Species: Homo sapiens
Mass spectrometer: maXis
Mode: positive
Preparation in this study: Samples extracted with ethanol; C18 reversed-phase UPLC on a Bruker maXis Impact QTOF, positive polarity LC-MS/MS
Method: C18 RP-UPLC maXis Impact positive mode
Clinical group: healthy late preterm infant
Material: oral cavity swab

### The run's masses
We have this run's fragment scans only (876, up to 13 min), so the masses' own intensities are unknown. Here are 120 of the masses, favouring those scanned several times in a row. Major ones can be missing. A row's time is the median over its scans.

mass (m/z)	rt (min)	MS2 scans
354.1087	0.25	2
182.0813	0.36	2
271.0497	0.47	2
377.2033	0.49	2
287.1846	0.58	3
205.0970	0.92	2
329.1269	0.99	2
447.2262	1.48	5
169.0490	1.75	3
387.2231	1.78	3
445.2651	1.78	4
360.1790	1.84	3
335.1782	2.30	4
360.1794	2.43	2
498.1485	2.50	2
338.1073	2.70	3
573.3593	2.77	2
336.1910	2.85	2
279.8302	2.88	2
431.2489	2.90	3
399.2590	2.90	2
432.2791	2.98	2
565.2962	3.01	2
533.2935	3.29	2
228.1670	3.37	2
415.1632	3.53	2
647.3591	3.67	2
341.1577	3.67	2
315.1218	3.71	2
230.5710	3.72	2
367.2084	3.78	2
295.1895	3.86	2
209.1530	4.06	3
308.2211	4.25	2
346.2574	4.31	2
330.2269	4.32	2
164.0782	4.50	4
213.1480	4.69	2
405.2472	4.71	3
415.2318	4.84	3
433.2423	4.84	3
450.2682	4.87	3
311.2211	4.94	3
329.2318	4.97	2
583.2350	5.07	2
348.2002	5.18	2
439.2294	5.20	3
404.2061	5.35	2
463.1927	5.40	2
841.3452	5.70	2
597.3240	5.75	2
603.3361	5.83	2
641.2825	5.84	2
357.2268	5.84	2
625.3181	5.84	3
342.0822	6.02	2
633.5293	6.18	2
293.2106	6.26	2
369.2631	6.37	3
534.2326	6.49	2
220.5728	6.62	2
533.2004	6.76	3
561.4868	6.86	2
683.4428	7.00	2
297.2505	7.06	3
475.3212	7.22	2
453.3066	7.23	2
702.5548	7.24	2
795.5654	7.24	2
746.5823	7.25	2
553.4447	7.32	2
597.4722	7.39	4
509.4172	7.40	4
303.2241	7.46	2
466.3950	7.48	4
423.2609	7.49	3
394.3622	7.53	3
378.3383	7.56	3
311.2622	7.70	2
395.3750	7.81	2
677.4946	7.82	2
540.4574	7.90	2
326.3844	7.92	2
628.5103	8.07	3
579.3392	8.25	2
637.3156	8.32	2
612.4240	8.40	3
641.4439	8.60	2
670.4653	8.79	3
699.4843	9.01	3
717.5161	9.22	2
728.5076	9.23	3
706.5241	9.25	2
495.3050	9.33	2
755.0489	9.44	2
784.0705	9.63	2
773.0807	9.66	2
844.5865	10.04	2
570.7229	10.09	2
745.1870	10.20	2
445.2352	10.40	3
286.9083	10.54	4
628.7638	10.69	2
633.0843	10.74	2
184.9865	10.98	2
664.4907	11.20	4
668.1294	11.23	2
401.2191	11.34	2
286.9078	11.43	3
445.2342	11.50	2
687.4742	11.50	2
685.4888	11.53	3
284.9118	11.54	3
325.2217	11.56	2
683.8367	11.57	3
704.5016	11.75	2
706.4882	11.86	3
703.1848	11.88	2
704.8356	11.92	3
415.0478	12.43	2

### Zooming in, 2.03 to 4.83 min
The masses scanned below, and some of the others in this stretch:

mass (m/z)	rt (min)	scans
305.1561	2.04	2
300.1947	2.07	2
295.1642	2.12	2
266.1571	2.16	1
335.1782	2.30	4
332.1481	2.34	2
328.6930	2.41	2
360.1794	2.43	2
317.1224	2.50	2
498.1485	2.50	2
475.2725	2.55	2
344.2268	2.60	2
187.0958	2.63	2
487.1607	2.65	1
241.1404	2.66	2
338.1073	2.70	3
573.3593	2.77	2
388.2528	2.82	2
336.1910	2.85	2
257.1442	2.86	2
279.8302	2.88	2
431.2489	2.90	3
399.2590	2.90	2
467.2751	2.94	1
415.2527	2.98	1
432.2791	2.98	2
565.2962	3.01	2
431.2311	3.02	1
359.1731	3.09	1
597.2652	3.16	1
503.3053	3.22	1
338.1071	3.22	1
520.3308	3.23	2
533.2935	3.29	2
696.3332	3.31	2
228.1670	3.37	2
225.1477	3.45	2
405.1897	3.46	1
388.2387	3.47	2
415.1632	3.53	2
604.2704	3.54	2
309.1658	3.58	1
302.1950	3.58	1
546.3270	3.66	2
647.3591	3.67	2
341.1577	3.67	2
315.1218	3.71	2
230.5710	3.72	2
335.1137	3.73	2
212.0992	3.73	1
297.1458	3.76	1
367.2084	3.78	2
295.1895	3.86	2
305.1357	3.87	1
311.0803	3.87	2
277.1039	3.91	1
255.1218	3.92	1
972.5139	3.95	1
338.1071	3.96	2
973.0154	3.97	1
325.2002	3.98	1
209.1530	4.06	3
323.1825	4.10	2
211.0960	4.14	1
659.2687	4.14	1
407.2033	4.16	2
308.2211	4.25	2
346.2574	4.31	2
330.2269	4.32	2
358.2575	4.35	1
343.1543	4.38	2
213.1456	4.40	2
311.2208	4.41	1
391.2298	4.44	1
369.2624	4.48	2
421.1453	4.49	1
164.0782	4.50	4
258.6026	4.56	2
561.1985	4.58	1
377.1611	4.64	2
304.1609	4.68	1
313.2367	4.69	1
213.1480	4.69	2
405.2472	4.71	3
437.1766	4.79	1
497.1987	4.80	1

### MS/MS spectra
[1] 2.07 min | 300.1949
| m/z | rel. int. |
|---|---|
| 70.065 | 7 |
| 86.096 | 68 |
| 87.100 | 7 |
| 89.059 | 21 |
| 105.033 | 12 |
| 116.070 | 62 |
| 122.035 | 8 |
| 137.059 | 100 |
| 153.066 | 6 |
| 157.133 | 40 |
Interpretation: Tentative composition C14H26N3O4+. A better scan would help confirm this. Estimated probability 0.59.
Assigned peaks:
- 157.133 C8H17N2O+
- 153.066 C7H9N2O2+
- 137.059 C8H9O2+
- 122.035 C5H4N3O+
- 116.070 C5H10NO2+
- 105.033 C7H5O+
- 86.096 C5H12N+
- 70.065 C4H8N+
Chance of each structure for C14H25N3O4 [M+H]+:
- Ala-Ile-Pro, CCC(C)C(NC(=O)C(C)N)C(=O)N1CCCC1C(=O)O: 0.06
- Ala-Leu-Pro, CC(C)CC(NC(=O)C(C)N)C(=O)N1CCCC1C(=O)O: 0.05
- none of these: 0.89

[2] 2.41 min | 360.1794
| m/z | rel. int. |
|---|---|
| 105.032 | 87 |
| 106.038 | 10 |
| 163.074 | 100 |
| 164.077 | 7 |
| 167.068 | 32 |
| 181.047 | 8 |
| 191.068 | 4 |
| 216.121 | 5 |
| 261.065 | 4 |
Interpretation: Tentatively Di(propylene glycol) dibenzoate, CC(COCC(C)OC(=O)c1ccccc1)OC(=O)c1ccccc1 (C20H22O5, [M+NH4]+). Estimated probability 0.61.
Assigned peaks:
- 216.121 C10H18NO4+
- 191.068 C11H11O3+
- 181.047 C9H9O4+
- 167.068 C9H11O3+
- 163.074 C10H11O2+
- 105.032 C7H5O+
Chance of each structure for C20H22O5 [M+NH4]+:
- Di(propylene glycol) dibenzoate, CC(COCC(C)OC(=O)c1ccccc1)OC(=O)c1ccccc1: 0.61
- 2-(2-benzoyloxypropoxy)propyl benzoate, CC(COC(=O)c1ccccc1)OCC(C)OC(=O)c1ccccc1: 0.14
- 2-(1-benzoyloxypropan-2-yloxy)propyl benzoate, CC(COC(=O)c1ccccc1)OC(C)COC(=O)c1ccccc1: 0.06
- 3-(3-benzoyloxypropoxy)propyl benzoate, O=C(OCCCOCCCOC(=O)c1ccccc1)c1ccccc1: 0.04
- none of these: 0.15

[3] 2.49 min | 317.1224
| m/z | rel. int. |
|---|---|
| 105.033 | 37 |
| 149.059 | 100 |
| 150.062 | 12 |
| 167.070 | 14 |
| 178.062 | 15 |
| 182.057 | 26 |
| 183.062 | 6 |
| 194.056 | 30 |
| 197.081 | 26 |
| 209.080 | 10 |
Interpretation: Tentative composition C14H21O8+. This spectrum alone may not be enough to confirm it. Estimated probability 0.68.
Assigned peaks:
- 209.080 C11H13O4+
- 197.081 C10H13O4+
- 167.070 C9H11O3+
- 149.059 C9H9O2+
- 105.033 C7H5O+

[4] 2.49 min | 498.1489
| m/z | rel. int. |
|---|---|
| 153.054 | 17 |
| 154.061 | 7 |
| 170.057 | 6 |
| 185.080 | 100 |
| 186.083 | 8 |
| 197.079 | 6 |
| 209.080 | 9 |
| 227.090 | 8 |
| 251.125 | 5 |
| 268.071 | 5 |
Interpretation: Tentative composition C19H29N3NaO9S+. Another ion of the same compound would help confirm this. Estimated probability 0.63.
Assigned peaks:
- 185.080 C9H13O4+
- 153.054 C8H9O3+

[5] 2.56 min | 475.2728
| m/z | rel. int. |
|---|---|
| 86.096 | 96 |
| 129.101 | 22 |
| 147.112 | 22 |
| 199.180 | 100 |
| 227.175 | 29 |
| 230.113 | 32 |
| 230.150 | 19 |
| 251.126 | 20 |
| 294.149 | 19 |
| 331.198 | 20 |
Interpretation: By mass alone: 86.096 C5H12N+. Often a marker: 86.096 (leucine or isoleucine immonium); isomers are possible.

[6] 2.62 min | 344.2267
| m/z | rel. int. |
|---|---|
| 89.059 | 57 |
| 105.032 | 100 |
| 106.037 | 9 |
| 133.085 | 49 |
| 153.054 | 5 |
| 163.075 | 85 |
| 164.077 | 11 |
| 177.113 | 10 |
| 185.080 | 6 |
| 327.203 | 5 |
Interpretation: Likely heptaethylene glycol, OCCOCCOCCOCCOCCOCCOCCO (C14H30O8, [M+NH4]+). Estimated probability 0.88. Likely class: Organooxygen compounds.
Assigned peaks:
- 327.203 C14H31O8+ (loss of NH3)
- 185.080 C9H13O4+
- 177.113 C8H17O4+ (piece *CCOCCOCCOCCO)
- 163.075 C10H11O2+
- 153.054 C8H9O3+
- 133.085 C6H13O3+ (piece *CCOCCOCCO)
- 105.032 C7H5O+
- 89.059 C4H9O2+ (piece *CCOCCO)
Chance of each structure for C14H30O8 [M+NH4]+:
- heptaethylene glycol, OCCOCCOCCOCCOCCOCCOCCO: 0.88
- none of these: 0.12

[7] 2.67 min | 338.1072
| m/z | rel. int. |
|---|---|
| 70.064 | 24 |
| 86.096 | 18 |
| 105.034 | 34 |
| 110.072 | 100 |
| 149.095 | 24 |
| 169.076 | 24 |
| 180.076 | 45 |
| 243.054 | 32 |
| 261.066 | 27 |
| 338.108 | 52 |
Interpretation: By mass alone: 86.096 C5H12N+, 70.064 C4H8N+. Often a marker: 86.096 (leucine or isoleucine immonium), 70.064 (proline immonium); isomers are possible.

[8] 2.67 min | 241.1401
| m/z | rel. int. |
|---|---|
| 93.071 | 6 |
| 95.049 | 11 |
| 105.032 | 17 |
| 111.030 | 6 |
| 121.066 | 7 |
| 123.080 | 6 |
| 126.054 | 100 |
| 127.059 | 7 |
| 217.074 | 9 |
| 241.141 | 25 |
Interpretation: By mass alone: 93.071 C7H9+. Ranked ion formulas (unconfirmed): C8H21N2O6+ 0.09.

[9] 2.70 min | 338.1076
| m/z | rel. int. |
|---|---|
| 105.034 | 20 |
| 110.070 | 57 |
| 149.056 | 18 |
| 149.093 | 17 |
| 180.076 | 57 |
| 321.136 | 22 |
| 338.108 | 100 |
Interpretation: Tentatively Diethylene glycol dibenzoate, O=C(OCCOCCOC(=O)c1ccccc1)c1ccccc1 (C18H18O5, [M+Na]+). The selected precursor is its M+1 isotope peak. Estimated probability 0.63.

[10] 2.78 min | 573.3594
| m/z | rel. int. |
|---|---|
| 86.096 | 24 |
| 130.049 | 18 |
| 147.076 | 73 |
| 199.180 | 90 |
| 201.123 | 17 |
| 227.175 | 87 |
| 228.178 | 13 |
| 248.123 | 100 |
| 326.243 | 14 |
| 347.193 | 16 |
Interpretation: Tentatively CCC(C)C(NC(=O)C(N)CC(C)C)C(=O)NC(C(=O)NC(C(=O)NC(CCC(N)=O)C(=O)O)C(C)O)C(C)C or a related isomer (C26H48N6O8, [M+H]+). Estimated probability 0.52.
Assigned peaks:
- 347.193 C14H27N4O6+
- 326.243 C17H32N3O3+
- 248.123 C9H18N3O5+
- 227.175 C12H23N2O2+
- 201.123 C9H17N2O3+
- 199.180 C11H23N2O+
- 147.076 C5H11N2O3+
- 130.049 C5H8NO3+
- 86.096 C5H12N+
Chance of each structure for C26H48N6O8 [M+H]+:
- CCC(C)C(NC(=O)C(N)CC(C)C)C(=O)NC(C(=O)NC(C(=O)NC(CCC(N)=O)C(=O)O)C(C)O)C(C)C: 0.25
- none of these: 0.75

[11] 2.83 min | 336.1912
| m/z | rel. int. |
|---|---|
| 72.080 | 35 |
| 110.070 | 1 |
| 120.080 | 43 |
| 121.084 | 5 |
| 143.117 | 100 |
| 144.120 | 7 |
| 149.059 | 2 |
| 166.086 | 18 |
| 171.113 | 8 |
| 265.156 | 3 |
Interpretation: Tentatively Ala-Val-Phe, CC(N)C(=O)NC(C(=O)NC(Cc1ccccc1)C(=O)O)C(C)C or a related isomer (C17H25N3O4, [M+H]+). Estimated probability 0.53.
Assigned peaks:
- 171.113 C8H15N2O2+
- 166.086 C9H12NO2+
- 143.117 C7H15N2O+
- 120.080 C8H10N+
- 72.080 C4H10N+
Chance of each structure for C17H25N3O4 [M+H]+:
- Ala-Val-Phe, CC(N)C(=O)NC(C(=O)NC(Cc1ccccc1)C(=O)O)C(C)C: 0.25
- Val-Ala-Phe, CC(NC(=O)C(N)C(C)C)C(=O)NC(Cc1ccccc1)C(=O)O: 0.07
- none of these: 0.68

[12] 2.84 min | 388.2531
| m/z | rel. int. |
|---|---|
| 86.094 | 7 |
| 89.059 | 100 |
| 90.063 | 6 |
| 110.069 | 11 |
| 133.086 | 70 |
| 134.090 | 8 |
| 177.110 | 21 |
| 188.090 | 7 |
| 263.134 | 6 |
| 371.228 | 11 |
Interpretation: Likely Octaethylene glycol, OCCOCCOCCOCCOCCOCCOCCOCCO (C16H34O9, [M+NH4]+). Estimated probability 0.84.
Assigned peaks:
- 371.228 C16H35O9+ (loss of NH3)
- 188.090 C8H14NO4+
- 177.110 C8H17O4+ (piece *CCOCCOCCOCCO)
- 133.086 C6H13O3+ (piece *CCOCCOCCO)
- 89.059 C4H9O2+ (piece *CCOCCO)
Chance of each structure for C16H34O9 [M+NH4]+:
- Octaethylene glycol, OCCOCCOCCOCCOCCOCCOCCOCCO: 0.84
- none of these: 0.16

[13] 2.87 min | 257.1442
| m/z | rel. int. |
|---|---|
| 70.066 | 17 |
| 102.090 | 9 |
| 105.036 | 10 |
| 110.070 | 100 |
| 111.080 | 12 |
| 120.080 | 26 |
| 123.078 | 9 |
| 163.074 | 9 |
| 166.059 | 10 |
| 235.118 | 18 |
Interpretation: By mass alone: 70.066 C4H8N+. Often a marker: 70.066 (proline immonium); isomers are possible.

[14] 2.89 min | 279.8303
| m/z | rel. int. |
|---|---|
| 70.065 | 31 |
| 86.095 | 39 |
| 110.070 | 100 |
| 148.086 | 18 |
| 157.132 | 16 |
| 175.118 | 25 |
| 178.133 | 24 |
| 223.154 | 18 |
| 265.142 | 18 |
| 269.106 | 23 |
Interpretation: By mass alone: 70.065 C4H8N+. Often a marker: 70.065 (proline immonium); isomers are possible.

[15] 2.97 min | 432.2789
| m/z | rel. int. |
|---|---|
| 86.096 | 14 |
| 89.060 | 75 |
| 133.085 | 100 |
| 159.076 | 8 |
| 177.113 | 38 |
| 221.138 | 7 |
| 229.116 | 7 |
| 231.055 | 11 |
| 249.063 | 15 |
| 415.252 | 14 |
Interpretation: Likely Nonaethylene glycol, OCCOCCOCCOCCOCCOCCOCCOCCOCCO (C18H38O10, [M+NH4]+). Estimated probability 0.83. Likely class: Organooxygen compounds.
Assigned peaks:
- 415.252 C18H39O10+ (loss of NH3)
- 221.138 C10H21O5+ (piece *CCOCCOCCOCCOCCO)
- 177.113 C8H17O4+ (piece *CCOCCOCCOCCO)
- 133.085 C6H13O3+ (piece *CCOCCOCCO)
- 89.060 C4H9O2+ (piece *CCOCCO)
Chance of each structure for C18H38O10 [M+NH4]+:
- Nonaethylene glycol, OCCOCCOCCOCCOCCOCCOCCOCCOCCO: 0.83
- none of these: 0.17

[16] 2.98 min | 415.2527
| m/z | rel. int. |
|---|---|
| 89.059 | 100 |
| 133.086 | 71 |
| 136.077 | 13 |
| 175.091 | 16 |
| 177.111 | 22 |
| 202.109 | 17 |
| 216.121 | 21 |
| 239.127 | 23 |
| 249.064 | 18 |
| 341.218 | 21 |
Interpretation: Comes out with scan 15, and the two masses fit one molecule, C18H38O10, as [M+NH4]+ there and [M+H]+ here. Likely Nonaethylene glycol, OCCOCCOCCOCCOCCOCCOCCOCCOCCO (C18H38O10, [M+H]+). Estimated probability 0.78. Likely class: Organooxygen compounds.
Assigned peaks:
- 341.218 C15H33O8+ (piece *COCCOCCOCCOCCOCCOCCOCCO)
- 177.111 C8H17O4+ (piece *CCOCCOCCOCCO)
- 133.086 C6H13O3+ (piece *CCOCCOCCO)
- 89.059 C4H9O2+ (piece *CCOCCO)
Chance of each structure for C18H38O10 [M+H]+:
- Nonaethylene glycol, OCCOCCOCCOCCOCCOCCOCCOCCOCCO: 0.78
- none of these: 0.22

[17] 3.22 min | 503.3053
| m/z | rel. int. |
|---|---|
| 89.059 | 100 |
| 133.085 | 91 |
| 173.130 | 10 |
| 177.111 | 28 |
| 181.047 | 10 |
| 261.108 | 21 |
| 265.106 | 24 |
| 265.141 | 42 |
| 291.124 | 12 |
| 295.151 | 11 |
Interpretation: Likely undecaethylene glycol, OCCOCCOCCOCCOCCOCCOCCOCCOCCOCCOCCO (C22H46O12, [M+H]+). Estimated probability 0.85.
Assigned peaks:
- 265.141 C15H21O4+
- 265.106 C14H17O5+
- 181.047 C9H9O4+
- 177.111 C8H17O4+ (piece *CCOCCOCCOCCO)
- 173.130 C13H17+
- 133.085 C6H13O3+ (piece *CCOCCOCCO)
- 89.059 C4H9O2+ (piece *CCOCCO)
Chance of each structure for C22H46O12 [M+H]+:
- undecaethylene glycol, OCCOCCOCCOCCOCCOCCOCCOCCOCCOCCOCCO: 0.85
- none of these: 0.15

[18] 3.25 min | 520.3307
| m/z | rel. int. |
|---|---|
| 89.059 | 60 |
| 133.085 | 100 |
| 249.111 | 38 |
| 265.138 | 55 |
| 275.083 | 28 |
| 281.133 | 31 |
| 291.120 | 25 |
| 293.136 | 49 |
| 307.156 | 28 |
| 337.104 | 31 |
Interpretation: Comes out with scan 17, and the two masses fit one molecule, C22H46O12, as [M+H]+ there and [M+NH4]+ here. Tentatively undecaethylene glycol, OCCOCCOCCOCCOCCOCCOCCOCCOCCOCCOCCO or a related isomer (C22H46O12, [M+NH4]+).

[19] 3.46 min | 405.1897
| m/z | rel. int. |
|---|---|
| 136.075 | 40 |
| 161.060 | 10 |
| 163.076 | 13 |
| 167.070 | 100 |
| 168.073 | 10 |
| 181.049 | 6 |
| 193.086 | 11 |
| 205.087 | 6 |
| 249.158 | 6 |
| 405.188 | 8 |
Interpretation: The ion is C22H29O7+. Estimated probability 1.00.
Assigned peaks:
- 405.188 C22H29O7+ precursor
- 205.087 C12H13O3+
- 193.086 C11H13O3+
- 181.049 C9H9O4+
- 167.070 C9H11O3+
- 163.076 C10H11O2+
- 161.060 C10H9O2+
Chance of each structure:
- 5,5'-Dimethoxysecoisolariciresinol, COc1cc(CC(CO)C(CO)Cc2cc(OC)c(O)c(OC)c2)cc(OC)c1O as [M+H-H2O]+: 0.07
- COc1cc(CCC(=O)CC(O)CCc2cc(OC)c(O)c(OC)c2)ccc1O as [M+H]+: 0.05
- none of these: 0.88

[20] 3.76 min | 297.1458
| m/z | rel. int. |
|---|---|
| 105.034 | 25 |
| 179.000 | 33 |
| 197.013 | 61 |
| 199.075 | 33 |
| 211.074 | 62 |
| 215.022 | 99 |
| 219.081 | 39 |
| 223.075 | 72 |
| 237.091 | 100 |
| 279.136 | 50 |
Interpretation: Ion C19H21O3+, likely [M+H]+ of C19H20O3; structure open. Estimated probability 0.91.
Assigned peaks:
- 279.136 C19H19O2+ (loss of H2O)
- 237.091 C16H13O2+ (loss of C3H8O)
- 223.075 C15H11O2+ (loss of C4H10O)
- 219.081 C16H11O+
- 211.074 C14H11O2+ (loss of C5H10O)
- 199.075 C13H11O2+ (loss of C6H10O)
- 105.034 C7H5O+
Chance of each structure:
- acerogenin E, O=C1CCCCc2ccc(O)c(c2)-c2cc(ccc2O)CC1 as [M+H]+: 0.09
- Oc1ccc2cc1-c1cc(ccc1O)CCC(O)CC(O)CC2 as [M+H-H2O]+: 0.04
- none of these: 0.87

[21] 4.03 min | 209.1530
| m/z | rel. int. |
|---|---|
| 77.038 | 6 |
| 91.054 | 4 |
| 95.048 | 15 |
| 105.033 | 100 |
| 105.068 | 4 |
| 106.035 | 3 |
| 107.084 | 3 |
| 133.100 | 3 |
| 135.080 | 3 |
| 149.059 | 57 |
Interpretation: The ion is C13H21O2+. Estimated probability 0.99.
Assigned peaks:
- 105.068 C8H9+
- 105.033 C7H5O+
- 95.048 C6H7O+
- 77.038 C6H5+

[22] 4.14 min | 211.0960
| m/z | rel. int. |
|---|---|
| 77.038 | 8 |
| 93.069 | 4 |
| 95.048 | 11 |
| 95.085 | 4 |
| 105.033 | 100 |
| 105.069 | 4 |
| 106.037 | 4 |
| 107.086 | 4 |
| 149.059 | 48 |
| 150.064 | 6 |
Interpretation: Likely 2-(2-Hydroxyethoxy)ethyl benzoate, O=C(OCCOCCO)c1ccccc1 (C11H14O4, [M+H]+). Estimated probability 0.74.
Assigned peaks:
- 149.059 C9H9O2+ (piece *CCOC(=O)c1ccccc1)
- 105.069 C8H9+
- 105.033 C7H5O+ benzoyl
- 95.048 C6H7O+
- 77.038 C6H5+ phenyl
Chance of each structure for C11H14O4 [M+H]+:
- 2-(2-Hydroxyethoxy)ethyl benzoate, O=C(OCCOCCO)c1ccccc1: 0.74
- none of these: 0.26

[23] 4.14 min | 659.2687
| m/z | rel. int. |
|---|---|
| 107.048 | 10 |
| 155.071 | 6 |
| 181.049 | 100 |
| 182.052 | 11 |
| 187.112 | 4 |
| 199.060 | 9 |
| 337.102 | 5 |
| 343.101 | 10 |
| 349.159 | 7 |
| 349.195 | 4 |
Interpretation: Ion C34H43O13+, likely [M+H]+ of C34H42O13; structure open. Estimated probability 0.86.
Assigned peaks:
- 349.195 C27H25+
- 343.101 C15H19O9+
- 199.060 C9H11O5+
- 187.112 C13H15O+
- 181.049 C9H9O4+
- 155.071 C8H11O3+
- 107.048 C7H7O+
Chance of each structure for C34H42O13 [M+H]+:
- COc1cc(C(=O)OCC2OC(OC(CCc3ccc(O)cc3)CC(O)CCc3ccc(O)cc3)C(O)C(O)C2O)cc(OC)c1O (in silico): 0.17
- none of these: 0.83

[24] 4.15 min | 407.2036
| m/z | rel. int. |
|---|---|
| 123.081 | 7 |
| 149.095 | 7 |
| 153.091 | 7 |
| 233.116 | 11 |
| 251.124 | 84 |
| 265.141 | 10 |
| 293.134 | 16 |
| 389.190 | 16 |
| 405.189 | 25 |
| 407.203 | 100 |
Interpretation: Tentative composition C22H31O7+. A better scan would help confirm this. Estimated probability 0.77.
Assigned peaks:
- 407.203 C22H31O7+ precursor
- 389.190 C22H29O6+ (loss of H2O)
- 265.141 C15H21O4+
- 251.124 C14H19O4+
- 233.116 C14H17O3+
- 153.091 C9H13O2+
- 149.095 C10H13O+
- 123.081 C8H11O+

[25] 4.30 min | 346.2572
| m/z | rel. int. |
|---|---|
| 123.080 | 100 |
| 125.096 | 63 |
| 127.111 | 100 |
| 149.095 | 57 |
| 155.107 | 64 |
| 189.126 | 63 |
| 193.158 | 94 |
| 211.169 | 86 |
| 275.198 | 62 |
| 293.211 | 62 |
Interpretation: Ion C18H36NO5+, likely [M+NH4]+ of C18H32O5; structure open. A better scan would help confirm this. Estimated probability 0.84.
Assigned peaks:
- 293.211 C18H29O3+ (loss of 2 H2O + NH3)
- 275.198 C18H27O2+
- 211.169 C13H23O2+
- 189.126 C13H17O+
- 155.107 C9H15O2+
- 149.095 C10H13O+
- 127.111 C8H15O+
- 125.096 C8H13O+
- 123.080 C8H11O+

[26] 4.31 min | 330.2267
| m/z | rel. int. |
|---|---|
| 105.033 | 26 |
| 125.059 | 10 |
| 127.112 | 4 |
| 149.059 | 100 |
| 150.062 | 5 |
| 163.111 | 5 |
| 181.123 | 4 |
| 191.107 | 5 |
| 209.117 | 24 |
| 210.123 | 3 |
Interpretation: Ion C17H32NO5+, likely [M+NH4]+ of C17H28O5; structure open. A better scan would help confirm this. Estimated probability 0.75.
Assigned peaks:
- 163.111 C11H15O+
- 149.059 C9H9O2+
- 125.059 C7H9O2+
- 105.033 C7H5O+

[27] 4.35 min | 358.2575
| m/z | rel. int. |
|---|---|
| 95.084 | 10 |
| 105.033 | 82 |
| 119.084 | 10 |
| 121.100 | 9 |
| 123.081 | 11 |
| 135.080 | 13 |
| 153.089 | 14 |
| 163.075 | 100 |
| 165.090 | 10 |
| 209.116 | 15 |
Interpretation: Tentative composition C19H36NO5+. A better scan would help confirm this. Estimated probability 0.85.
Assigned peaks:
- 165.090 C10H13O2+
- 163.075 C10H11O2+
- 153.089 C9H13O2+
- 135.080 C9H11O+
- 123.081 C8H11O+
- 121.100 C9H13+
- 119.084 C9H11+
- 105.033 C7H5O+
- 95.084 C7H11+

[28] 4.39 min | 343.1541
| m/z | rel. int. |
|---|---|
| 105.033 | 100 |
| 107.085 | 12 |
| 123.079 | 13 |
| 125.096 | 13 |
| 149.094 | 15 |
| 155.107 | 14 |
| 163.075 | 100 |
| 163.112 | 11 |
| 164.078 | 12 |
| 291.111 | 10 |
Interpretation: Tentatively Di(propylene glycol) dibenzoate, CC(COCC(C)OC(=O)c1ccccc1)OC(=O)c1ccccc1 (C20H22O5, [M+H]+). Estimated probability 0.55.
Assigned peaks:
- 163.112 C11H15O+
- 163.075 C10H11O2+
- 155.107 C9H15O2+
- 149.094 C10H13O+
- 125.096 C8H13O+
- 123.079 C8H11O+
- 107.085 C8H11+
- 105.033 C7H5O+
Chance of each structure for C20H22O5 [M+H]+:
- Di(propylene glycol) dibenzoate, CC(COCC(C)OC(=O)c1ccccc1)OC(=O)c1ccccc1: 0.55
- 3-(3-benzoyloxypropoxy)propyl benzoate, O=C(OCCCOCCCOC(=O)c1ccccc1)c1ccccc1: 0.18
- 2-(2-benzoyloxypropoxy)propyl benzoate, CC(COC(=O)c1ccccc1)OCC(C)OC(=O)c1ccccc1: 0.09
- 2-(1-benzoyloxypropan-2-yloxy)propyl benzoate, CC(COC(=O)c1ccccc1)OC(C)COC(=O)c1ccccc1: 0.04
- none of these: 0.14

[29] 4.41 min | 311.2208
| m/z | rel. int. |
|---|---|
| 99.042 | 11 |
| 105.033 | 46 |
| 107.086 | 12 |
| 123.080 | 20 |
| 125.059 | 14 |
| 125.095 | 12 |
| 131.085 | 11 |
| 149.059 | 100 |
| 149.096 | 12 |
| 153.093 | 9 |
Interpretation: The ion is C18H31O4+. A better scan would help confirm this. Estimated probability 0.95.
Assigned peaks:
- 149.096 C10H13O+
- 149.059 C9H9O2+
- 131.085 C10H11+
- 125.095 C8H13O+
- 125.059 C7H9O2+
- 123.080 C8H11O+
- 107.086 C8H11+
- 105.033 C7H5O+
- 99.042 C5H7O2+

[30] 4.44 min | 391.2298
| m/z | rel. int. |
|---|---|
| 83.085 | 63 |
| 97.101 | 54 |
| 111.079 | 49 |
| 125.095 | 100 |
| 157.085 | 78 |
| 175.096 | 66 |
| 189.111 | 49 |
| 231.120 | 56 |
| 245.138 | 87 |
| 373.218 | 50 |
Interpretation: Tentative composition C19H35O8+.
Assigned peaks:
- 373.218 C19H33O7+ (loss of H2O)
- 245.138 C12H21O5+
- 231.120 C11H19O5+
- 189.111 C9H17O4+
- 175.096 C8H15O4+
- 157.085 C8H13O3+
- 125.095 C8H13O+
- 111.079 C7H11O+
- 97.101 C7H13+
- 83.085 C6H11+

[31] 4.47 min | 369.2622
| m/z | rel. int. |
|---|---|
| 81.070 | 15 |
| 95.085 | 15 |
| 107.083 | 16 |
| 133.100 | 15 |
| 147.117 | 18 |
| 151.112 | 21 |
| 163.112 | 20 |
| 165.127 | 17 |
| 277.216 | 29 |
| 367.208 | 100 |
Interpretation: Ion C21H37O5+, likely [M+H]+ of C21H36O5; structure open. Estimated probability 0.80.
Assigned peaks:
- 277.216 C18H29O2+ (loss of C3H8O3)
- 165.127 C11H17O+
- 163.112 C11H15O+
- 151.112 C10H15O+
- 147.117 C11H15+
- 133.100 C10H13+
- 95.085 C7H11+
- 81.070 C6H9+

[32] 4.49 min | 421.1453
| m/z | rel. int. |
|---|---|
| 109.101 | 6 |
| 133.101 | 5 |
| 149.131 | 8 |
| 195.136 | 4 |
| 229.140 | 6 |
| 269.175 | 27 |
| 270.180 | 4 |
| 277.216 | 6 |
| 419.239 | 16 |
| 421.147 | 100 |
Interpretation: Tentative composition C19H26NaO9+. A better scan would help confirm this. Estimated probability 0.72.
Assigned peaks:
- 421.147 C19H26NaO9+ precursor
- 269.175 C15H25O4+
- 133.101 C10H13+
- 109.101 C8H13+

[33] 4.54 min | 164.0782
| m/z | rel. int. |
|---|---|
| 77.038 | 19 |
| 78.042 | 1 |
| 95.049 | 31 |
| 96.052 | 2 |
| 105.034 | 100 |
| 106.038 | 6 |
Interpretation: The ion is C10H11O2+. The selected precursor is its M+1 isotope peak. Estimated probability 0.95.

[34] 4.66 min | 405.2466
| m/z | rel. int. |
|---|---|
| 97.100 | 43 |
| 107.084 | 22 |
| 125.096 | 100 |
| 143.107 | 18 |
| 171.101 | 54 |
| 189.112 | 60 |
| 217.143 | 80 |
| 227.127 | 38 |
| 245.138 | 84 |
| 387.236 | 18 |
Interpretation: Tentative composition C20H37O8+.
Assigned peaks:
- 387.236 C20H35O7+ (loss of H2O)
- 245.138 C12H21O5+
- 227.127 C12H19O4+
- 217.143 C11H21O4+
- 189.112 C9H17O4+
- 171.101 C9H15O3+
- 143.107 C8H15O2+
- 125.096 C8H13O+
- 107.084 C8H11+
- 97.100 C7H13+

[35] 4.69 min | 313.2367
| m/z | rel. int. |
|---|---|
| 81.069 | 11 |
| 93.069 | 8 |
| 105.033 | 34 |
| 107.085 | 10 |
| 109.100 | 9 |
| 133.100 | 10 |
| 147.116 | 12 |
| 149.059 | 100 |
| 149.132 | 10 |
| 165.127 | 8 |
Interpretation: Ion C18H33O4+, likely [M+H]+ of C18H32O4; structure open. A better scan would help confirm this. Estimated probability 0.71.
Assigned peaks:
- 165.127 C11H17O+
- 149.132 C11H17+
- 149.059 C9H9O2+
- 147.116 C11H15+
- 133.100 C10H13+
- 109.100 C8H13+
- 107.085 C8H11+
- 105.033 C7H5O+
- 93.069 C7H9+
- 81.069 C6H9+

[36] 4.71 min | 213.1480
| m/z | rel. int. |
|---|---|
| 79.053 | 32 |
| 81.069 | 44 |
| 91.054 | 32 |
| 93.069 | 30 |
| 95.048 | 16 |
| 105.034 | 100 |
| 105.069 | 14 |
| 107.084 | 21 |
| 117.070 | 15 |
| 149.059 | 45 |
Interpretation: The ion is C12H21O3+. A better scan would help confirm this. Estimated probability 0.97.
Assigned peaks:
- 117.070 C9H9+
- 107.084 C8H11+
- 105.069 C8H9+
- 105.034 C7H5O+
- 95.048 C6H7O+
- 93.069 C7H9+
- 91.054 C7H7+
- 81.069 C6H9+
- 79.053 C6H7+

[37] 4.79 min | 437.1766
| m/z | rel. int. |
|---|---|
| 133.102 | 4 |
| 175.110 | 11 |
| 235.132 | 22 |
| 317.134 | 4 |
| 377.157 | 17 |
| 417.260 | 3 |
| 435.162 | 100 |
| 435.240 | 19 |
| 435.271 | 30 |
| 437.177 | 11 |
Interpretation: Ion C20H30NaO9+, likely [M+Na]+ of C20H30O9; structure open.

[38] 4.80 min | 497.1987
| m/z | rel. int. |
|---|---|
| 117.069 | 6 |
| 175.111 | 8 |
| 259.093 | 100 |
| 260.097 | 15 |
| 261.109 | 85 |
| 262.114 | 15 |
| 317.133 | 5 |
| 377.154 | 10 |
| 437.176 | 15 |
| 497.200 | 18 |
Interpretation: Tentative composition C22H34NaO11+. A better scan would help confirm this. Estimated probability 0.76.
Assigned peaks:
- 497.200 C22H34NaO11+ precursor
- 437.176 C20H30NaO9+ (loss of C2H4O2)
- 317.133 C16H22NaO5+
- 175.111 C12H15O+
- 117.069 C9H9+

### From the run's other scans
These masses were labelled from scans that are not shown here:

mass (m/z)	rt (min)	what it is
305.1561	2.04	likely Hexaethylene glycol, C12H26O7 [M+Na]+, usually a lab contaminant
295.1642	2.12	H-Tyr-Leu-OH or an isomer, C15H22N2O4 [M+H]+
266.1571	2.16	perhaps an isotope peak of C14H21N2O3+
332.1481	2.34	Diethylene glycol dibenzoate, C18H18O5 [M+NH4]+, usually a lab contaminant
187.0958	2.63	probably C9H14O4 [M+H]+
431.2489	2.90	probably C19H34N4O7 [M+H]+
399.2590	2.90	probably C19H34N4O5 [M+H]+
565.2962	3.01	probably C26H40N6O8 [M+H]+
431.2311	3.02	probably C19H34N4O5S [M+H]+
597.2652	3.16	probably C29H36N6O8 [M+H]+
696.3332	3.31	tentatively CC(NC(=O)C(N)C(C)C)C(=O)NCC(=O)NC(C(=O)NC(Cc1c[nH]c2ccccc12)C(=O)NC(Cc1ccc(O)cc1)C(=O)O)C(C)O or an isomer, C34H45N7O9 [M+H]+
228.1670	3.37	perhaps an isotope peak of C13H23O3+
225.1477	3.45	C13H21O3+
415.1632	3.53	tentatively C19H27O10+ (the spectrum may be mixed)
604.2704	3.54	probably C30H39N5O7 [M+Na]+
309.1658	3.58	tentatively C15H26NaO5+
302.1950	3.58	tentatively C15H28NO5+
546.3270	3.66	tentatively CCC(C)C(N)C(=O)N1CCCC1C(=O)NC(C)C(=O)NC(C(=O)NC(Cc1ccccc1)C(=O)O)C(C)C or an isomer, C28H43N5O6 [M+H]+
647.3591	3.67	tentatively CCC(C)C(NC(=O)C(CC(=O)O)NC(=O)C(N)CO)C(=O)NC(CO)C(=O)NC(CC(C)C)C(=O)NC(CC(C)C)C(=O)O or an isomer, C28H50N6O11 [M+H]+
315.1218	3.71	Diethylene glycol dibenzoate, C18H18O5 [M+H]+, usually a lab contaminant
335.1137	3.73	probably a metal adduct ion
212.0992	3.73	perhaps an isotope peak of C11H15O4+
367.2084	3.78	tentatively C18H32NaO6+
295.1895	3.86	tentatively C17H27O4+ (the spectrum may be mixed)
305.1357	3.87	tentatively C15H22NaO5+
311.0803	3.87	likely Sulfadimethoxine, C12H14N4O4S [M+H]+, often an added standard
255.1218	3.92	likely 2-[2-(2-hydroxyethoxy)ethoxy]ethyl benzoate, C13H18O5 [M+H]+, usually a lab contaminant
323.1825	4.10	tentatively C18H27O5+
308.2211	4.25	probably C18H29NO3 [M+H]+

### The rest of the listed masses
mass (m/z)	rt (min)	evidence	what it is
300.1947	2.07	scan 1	tentatively C14H26N3O4+
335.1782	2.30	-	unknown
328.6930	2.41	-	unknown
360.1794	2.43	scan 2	tentatively Di(propylene glycol) dibenzoate, C20H22O5 [M+NH4]+, usually a lab contaminant
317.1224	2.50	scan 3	tentatively C14H21O8+
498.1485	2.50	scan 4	tentatively C19H29N3NaO9S+
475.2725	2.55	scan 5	unknown
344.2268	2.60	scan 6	likely heptaethylene glycol, C14H30O8 [M+NH4]+, usually a lab contaminant
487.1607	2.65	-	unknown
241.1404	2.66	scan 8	unknown
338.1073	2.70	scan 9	perhaps an isotope peak of C18H18NaO5+
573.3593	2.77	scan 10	tentatively CCC(C)C(NC(=O)C(N)CC(C)C)C(=O)NC(C(=O)NC(C(=O)NC(CCC(N)=O)C(=O)O)C(C)O)C(C)C or an isomer, C26H48N6O8 [M+H]+
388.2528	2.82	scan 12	likely Octaethylene glycol, C16H34O9 [M+NH4]+, usually a lab contaminant
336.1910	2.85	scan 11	tentatively Ala-Val-Phe or an isomer, C17H25N3O4 [M+H]+
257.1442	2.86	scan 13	unknown
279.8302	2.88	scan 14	unknown
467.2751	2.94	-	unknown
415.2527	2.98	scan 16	likely Nonaethylene glycol, C18H38O10 [M+H]+, usually a lab contaminant
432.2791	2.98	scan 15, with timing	probably [M+NH4]+ of the molecule that gives 415.2527 (likely Nonaethylene glycol), usually a lab contaminant
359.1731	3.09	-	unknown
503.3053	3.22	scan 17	likely undecaethylene glycol, C22H46O12 [M+H]+, usually a lab contaminant
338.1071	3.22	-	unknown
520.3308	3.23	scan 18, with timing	probably [M+NH4]+ of the molecule that gives 503.3053 (likely undecaethylene glycol), usually a lab contaminant
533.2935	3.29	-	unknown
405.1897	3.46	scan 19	C22H29O7+
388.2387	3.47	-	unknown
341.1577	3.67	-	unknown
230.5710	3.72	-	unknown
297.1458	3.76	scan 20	probably C19H20O3 [M+H]+
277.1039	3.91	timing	probably [M+Na]+ of the molecule that gives 255.1218 (likely 2-[2-(2-hydroxyethoxy)ethoxy]ethyl benzoate), usually a lab contaminant
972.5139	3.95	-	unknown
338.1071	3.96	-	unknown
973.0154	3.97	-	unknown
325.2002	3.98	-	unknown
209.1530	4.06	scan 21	C13H21O2+
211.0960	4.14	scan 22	likely 2-(2-Hydroxyethoxy)ethyl benzoate, C11H14O4 [M+H]+, usually a lab contaminant
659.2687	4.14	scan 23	probably C34H42O13 [M+H]+
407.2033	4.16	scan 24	tentatively C22H31O7+
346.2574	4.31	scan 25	probably C18H32O5 [M+NH4]+
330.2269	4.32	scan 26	probably C17H28O5 [M+NH4]+
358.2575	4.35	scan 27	tentatively C19H36NO5+
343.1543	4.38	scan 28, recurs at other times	tentatively Di(propylene glycol) dibenzoate, C20H22O5 [M+H]+, usually a lab contaminant (perhaps background, or a peak's tail)
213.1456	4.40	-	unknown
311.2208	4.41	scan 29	probably C18H31O4+
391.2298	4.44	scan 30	tentatively C19H35O8+
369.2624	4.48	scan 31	probably C21H36O5 [M+H]+
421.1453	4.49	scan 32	tentatively C19H26NaO9+
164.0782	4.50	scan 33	perhaps an isotope peak of C10H11O2+
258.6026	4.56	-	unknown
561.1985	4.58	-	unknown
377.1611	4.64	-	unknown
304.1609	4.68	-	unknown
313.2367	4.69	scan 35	probably C18H32O4 [M+H]+
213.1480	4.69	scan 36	probably C12H21O3+
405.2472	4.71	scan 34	tentatively C20H37O8+
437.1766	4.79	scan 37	probably C20H30O9 [M+Na]+
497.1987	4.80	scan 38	tentatively C22H34NaO11+

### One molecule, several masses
- At 2.98 min, 2 masses probably come from one molecule, likely Nonaethylene glycol (C18H38O10), usually a lab contaminant: 415.2527 [M+H]+ and 432.2791 [M+NH4]+.
- At 3.22 min, 2 masses probably come from one molecule, likely undecaethylene glycol (C22H46O12), usually a lab contaminant: 503.3053 [M+H]+ and 520.3308 [M+NH4]+.
- At 3.92 min, 2 masses probably come from one molecule, likely 2-[2-(2-hydroxyethoxy)ethoxy]ethyl benzoate (C13H18O5), usually a lab contaminant: 255.1218 [M+H]+ and 277.1039 [M+Na]+.